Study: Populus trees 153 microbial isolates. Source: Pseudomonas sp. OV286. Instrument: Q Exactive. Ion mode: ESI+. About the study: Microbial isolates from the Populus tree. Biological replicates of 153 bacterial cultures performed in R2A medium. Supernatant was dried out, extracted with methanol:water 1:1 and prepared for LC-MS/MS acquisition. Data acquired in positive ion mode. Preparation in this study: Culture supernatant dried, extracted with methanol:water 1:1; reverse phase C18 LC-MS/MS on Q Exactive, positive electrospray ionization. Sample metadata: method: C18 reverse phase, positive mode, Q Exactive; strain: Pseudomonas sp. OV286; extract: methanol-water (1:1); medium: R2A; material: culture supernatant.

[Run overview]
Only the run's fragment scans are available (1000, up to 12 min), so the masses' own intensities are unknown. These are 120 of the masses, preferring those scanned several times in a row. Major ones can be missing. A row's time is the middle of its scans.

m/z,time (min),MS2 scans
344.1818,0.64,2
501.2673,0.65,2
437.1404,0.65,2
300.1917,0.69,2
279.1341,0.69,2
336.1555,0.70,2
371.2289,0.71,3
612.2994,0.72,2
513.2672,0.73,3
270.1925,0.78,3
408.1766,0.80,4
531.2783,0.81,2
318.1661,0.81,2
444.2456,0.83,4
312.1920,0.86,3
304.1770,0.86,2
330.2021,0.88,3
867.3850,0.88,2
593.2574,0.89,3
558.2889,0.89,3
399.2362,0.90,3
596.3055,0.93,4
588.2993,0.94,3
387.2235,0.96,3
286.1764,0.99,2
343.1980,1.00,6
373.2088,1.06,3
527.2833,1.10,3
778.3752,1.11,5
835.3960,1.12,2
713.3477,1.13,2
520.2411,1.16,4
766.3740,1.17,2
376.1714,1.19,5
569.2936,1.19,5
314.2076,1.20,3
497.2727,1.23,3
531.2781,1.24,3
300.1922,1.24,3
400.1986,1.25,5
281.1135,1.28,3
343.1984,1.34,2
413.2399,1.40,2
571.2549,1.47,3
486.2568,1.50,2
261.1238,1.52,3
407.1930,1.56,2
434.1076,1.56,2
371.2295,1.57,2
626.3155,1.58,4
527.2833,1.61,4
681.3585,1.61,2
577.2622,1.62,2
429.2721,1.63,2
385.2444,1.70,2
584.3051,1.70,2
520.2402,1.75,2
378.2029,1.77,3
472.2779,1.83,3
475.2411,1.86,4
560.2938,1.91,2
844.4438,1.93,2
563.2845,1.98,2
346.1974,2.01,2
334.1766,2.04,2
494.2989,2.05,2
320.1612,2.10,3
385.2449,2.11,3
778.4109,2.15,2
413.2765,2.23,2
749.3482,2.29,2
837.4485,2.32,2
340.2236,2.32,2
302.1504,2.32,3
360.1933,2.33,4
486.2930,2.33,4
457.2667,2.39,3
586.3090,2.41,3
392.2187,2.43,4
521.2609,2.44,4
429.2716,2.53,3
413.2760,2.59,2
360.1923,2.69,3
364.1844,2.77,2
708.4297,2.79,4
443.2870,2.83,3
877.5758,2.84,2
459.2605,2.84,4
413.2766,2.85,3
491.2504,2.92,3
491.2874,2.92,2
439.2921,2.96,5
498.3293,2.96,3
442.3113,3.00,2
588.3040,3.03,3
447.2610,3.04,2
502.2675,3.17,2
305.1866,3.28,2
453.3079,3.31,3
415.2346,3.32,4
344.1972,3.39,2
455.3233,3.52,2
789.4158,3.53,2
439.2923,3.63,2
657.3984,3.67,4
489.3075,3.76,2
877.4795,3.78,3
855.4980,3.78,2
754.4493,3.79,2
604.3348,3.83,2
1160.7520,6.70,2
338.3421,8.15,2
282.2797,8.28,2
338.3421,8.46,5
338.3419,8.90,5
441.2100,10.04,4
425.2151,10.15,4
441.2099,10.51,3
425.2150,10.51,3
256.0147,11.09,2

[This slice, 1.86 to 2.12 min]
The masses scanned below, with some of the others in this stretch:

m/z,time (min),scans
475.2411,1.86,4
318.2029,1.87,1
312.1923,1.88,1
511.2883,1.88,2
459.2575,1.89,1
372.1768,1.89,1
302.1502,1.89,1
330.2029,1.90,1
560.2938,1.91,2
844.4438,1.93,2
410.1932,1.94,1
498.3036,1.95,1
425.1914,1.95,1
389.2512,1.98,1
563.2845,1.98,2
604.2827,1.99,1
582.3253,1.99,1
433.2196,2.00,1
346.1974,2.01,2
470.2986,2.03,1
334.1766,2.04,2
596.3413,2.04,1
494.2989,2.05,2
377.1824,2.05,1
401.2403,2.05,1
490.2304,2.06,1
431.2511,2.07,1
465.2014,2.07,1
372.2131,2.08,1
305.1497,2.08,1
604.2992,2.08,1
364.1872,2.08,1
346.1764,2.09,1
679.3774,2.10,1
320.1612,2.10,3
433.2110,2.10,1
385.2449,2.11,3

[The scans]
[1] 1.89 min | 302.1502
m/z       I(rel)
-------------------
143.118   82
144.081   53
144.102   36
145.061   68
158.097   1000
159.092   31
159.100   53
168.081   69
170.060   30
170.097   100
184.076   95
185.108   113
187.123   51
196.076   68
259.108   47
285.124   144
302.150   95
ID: Peaks explained: 285.124 C16H17N2O3+, 185.108 C12H13N2+, 158.097 C11H12N+. Ion C16H20N3O3+, likely [M+H]+ of C16H19N3O3; structure open. Confidence 1.00.
Ranked candidates for C16H19N3O3 [M+H]+:
- CC(NC(=O)C1Cc2c([nH]c3ccccc23)C(C)N1)C(=O)O (in silico): 16%
- other: 84%

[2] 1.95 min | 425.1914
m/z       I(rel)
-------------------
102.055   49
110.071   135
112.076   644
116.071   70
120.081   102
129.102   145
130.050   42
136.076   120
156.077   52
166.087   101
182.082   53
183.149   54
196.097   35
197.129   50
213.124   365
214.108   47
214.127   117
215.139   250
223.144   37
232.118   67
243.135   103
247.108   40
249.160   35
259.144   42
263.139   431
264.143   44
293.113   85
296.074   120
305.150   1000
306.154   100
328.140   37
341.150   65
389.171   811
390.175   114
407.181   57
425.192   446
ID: Assigned ions: 389.171 C20H25N2O6+, 305.150 C16H21N2O4+, 263.139 C14H19N2O3+, 215.139 C10H19N2O3+, 213.124 C10H17N2O3+, 112.076 C6H10NO+. Ion C20H29N2O8+, likely [M+H]+ of C20H28N2O8; structure open. Confidence 0.95.

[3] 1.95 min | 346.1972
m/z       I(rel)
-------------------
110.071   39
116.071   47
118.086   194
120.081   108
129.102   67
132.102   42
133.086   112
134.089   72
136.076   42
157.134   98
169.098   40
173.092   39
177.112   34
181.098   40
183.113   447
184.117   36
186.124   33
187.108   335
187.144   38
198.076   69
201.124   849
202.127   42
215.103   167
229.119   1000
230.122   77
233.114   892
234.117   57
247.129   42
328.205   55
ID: Peaks explained: 233.114 C9H17N2O5+, 229.119 C10H17N2O4+, 201.124 C9H17N2O3+, 187.108 C8H15N2O3+, 183.113 C9H15N2O2+, 118.086 C5H12NO2+. Ion C15H28N3O6+, likely [M+H]+ of C15H27N3O6; structure open. Confidence 1.00.

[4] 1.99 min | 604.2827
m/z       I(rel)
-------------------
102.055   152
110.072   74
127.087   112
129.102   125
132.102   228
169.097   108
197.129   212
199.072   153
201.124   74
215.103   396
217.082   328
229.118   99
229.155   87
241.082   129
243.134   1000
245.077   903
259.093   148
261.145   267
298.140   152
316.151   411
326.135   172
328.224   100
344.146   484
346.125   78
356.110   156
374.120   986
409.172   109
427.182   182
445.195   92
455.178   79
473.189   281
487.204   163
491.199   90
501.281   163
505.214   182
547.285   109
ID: Fragments: 374.120 C14H20N3O9+, 344.146 C14H22N3O7+, 316.151 C13H22N3O6+, 245.077 C9H13N2O6+, 243.134 C11H19N2O4+, 215.103 C9H15N2O4+. Ion C25H42N5O12+, likely [M+H]+ of C25H41N5O12; structure open. Confidence 1.00. Likely class: Carboxylic acids and derivatives.

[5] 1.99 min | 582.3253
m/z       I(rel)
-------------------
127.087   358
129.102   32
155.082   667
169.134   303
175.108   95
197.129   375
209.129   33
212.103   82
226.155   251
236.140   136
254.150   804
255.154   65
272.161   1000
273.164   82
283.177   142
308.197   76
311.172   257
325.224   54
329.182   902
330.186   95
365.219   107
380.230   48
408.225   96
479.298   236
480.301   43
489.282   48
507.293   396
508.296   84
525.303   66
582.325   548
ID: Assigned ions: 329.182 C14H25N4O5+, 272.161 C12H22N3O4+, 254.150 C12H20N3O3+. Ion C26H44N7O8+, likely [M+H]+ of C26H43N7O8; structure open. Confidence 0.92.

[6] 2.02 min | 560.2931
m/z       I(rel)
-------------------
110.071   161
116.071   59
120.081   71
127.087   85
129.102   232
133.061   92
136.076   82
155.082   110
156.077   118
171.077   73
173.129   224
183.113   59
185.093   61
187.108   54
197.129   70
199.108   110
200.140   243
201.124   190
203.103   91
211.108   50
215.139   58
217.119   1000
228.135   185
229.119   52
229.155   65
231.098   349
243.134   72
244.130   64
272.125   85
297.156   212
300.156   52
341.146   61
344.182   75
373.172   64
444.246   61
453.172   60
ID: Ion C24H42N5O10+, likely [M+H]+ of C24H41N5O10; structure open. Confidence 0.90.

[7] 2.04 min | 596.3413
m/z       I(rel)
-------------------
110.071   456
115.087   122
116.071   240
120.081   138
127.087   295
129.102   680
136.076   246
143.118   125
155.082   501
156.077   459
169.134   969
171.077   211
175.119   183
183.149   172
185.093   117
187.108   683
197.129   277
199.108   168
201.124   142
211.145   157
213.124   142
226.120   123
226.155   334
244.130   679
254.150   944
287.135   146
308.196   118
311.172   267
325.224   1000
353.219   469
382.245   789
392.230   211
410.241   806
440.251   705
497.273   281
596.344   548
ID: Ion C27H46N7O8+, likely [M+H]+ of C27H45N7O8; structure open. Confidence 0.92.
Ranked candidates for C27H45N7O8 [M+H]+:
- CC(NC(=O)C1CCCN1C(=O)CNC(=O)C(NC(=O)C1CCCN1C(=O)CNC(=O)C(N)C(C)C)C(C)C)C(=O)O (in silico): 13%
- other: 87%

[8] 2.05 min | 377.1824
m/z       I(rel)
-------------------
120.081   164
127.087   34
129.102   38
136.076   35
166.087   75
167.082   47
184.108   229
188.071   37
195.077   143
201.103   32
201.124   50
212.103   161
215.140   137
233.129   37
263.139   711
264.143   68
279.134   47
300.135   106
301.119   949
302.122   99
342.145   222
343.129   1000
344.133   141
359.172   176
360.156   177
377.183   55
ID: Ion formula C18H25N4O5+; adduct and structure open. Confidence 1.00.

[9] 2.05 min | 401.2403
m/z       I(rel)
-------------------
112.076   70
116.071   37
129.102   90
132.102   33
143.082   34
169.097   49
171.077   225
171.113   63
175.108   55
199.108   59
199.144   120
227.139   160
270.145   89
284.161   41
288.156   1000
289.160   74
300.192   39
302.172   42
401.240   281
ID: Ion C18H33N4O6+, likely [M+H]+ of C18H32N4O6; structure open. Confidence 0.86.

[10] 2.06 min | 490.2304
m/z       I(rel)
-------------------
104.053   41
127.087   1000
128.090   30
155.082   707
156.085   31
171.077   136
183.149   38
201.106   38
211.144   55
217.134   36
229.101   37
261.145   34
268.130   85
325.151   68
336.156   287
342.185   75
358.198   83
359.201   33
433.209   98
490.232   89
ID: Ion C23H32N5O7+, likely [M+H]+ of C23H31N5O7; structure open. Confidence 0.98.
Ranked candidates for C23H31N5O7 [M+H]+:
- NCC(=O)N1CCCC1C(=O)N1CC(O)CC1C(=O)NCC(=O)NC(Cc1ccccc1)C(=O)O (in silico): 19%
- other: 81%

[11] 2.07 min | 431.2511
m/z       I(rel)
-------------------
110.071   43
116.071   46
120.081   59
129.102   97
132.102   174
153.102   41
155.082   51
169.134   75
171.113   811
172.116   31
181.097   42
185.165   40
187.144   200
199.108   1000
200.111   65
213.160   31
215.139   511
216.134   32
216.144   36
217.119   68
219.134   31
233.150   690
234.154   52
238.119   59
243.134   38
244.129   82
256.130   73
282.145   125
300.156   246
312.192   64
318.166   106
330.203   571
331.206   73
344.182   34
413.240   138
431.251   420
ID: Ion C19H35N4O7+, likely [M+H]+ of C19H34N4O7; structure open. Confidence 1.00. Likely class: Polypeptides.

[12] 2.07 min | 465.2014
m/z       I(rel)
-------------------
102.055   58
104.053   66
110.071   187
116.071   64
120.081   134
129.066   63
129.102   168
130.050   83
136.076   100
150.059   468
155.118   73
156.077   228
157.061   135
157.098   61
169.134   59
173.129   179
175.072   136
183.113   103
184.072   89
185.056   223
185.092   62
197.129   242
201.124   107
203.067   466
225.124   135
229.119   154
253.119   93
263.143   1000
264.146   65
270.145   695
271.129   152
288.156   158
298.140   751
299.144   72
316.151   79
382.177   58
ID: Fragment formulas: 298.140 C13H20N3O5+, 270.145 C12H20N3O4+, 263.143 C11H23N2O3S+, 203.067 C7H11N2O5+, 197.129 C10H17N2O2+, 150.059 C5H12NO2S+. Ion C18H33N4O8S+, likely [M+H]+ of C18H32N4O8S; structure open. Confidence 0.99. Likely class: Polypeptides.

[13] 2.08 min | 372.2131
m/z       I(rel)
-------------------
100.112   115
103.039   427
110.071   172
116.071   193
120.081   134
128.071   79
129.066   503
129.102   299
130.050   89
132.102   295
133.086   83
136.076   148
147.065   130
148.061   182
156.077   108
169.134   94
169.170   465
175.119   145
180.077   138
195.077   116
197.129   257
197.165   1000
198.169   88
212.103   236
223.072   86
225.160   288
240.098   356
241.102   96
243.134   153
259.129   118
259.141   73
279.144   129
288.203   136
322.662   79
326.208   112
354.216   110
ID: Assigned product ions: 197.165 C11H21N2O+, 129.066 C5H9N2O2+. Ion C17H30N3O6+, likely [M+H]+ of C17H29N3O6; structure open. Confidence 0.92.

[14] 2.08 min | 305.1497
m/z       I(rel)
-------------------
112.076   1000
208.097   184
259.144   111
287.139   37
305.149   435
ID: Fragments: 259.144 C15H19N2O2+, 208.097 C11H14NO3+, 112.076 C6H10NO+. Ion C16H21N2O4+, likely [M+H]+ of C16H20N2O4; structure open. Confidence 0.97.
Ranked candidates for C16H20N2O4 [M+H]+:
- CC(=O)N1CCCC1C(=O)NC(Cc1ccccc1)C(=O)O: 23%
- CC(=O)NC(Cc1ccccc1)C(=O)N1CCCC1C(=O)O: 4%
- other: 73%

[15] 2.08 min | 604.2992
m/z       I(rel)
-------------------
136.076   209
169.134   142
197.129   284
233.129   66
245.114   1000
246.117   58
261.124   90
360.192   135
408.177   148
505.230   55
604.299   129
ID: Ion C29H42N5O9+, likely [M+H]+ of C29H41N5O9; structure open. Confidence 1.00.
Ranked candidates for C29H41N5O9 [M+H]+:
- CC(C)C(N)C(=O)N1CCCC1C(=O)NC(Cc1ccc(O)cc1)C(=O)N1CCCC1C(=O)NC(CCC(=O)O)C(=O)O (in silico): 22%
- other: 78%

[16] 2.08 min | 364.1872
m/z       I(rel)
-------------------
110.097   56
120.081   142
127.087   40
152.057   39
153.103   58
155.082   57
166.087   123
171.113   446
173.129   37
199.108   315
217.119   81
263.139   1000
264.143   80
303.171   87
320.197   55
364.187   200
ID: Fragments: 303.171 C17H23N2O3+, 263.139 C14H19N2O3+, 217.119 C9H17N2O4+, 199.108 C9H15N2O3+, 171.113 C8H15N2O2+, 166.087 C9H12NO2+. [M+H]+ of C18H25N3O5; probably Thr-Pro-Phe, CC(O)C(N)C(=O)N1CCCC1C(=O)NC(Cc1ccccc1)C(=O)O or a near isomer. Confidence 0.75.

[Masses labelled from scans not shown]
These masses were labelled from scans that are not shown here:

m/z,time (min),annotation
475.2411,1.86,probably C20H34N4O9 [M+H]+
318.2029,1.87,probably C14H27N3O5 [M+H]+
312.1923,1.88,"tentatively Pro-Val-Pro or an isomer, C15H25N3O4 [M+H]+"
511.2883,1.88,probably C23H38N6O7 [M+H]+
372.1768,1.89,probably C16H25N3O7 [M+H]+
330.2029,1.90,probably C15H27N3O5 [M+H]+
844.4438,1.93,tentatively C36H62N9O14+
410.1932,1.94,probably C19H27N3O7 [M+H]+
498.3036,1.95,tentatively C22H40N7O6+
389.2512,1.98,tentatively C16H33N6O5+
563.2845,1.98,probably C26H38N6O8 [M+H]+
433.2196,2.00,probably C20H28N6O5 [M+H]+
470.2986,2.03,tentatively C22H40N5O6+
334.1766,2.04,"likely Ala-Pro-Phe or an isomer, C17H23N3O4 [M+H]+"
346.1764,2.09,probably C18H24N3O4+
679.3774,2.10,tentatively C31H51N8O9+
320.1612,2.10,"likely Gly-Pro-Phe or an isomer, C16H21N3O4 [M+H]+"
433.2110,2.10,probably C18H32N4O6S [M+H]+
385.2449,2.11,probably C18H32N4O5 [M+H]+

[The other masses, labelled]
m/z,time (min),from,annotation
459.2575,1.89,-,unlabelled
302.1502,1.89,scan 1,probably C16H19N3O3 [M+H]+
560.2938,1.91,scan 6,probably C24H41N5O10 [M+H]+
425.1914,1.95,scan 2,probably C20H28N2O8 [M+H]+
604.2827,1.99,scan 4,probably C25H41N5O12 [M+H]+
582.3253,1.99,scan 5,probably C26H43N7O8 [M+H]+
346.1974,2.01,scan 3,probably C15H27N3O6 [M+H]+
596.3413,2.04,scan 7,probably C27H45N7O8 [M+H]+
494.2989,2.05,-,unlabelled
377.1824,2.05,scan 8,C18H25N4O5+
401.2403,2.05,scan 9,probably C18H32N4O6 [M+H]+
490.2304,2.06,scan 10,probably C23H31N5O7 [M+H]+
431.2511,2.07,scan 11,probably C19H34N4O7 [M+H]+
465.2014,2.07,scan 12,probably C18H32N4O8S [M+H]+
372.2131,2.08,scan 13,probably C17H29N3O6 [M+H]+
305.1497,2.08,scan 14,probably C16H20N2O4 [M+H]+
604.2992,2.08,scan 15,probably C29H41N5O9 [M+H]+
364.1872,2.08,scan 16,"likely Thr-Pro-Phe or an isomer, C18H25N3O5 [M+H]+"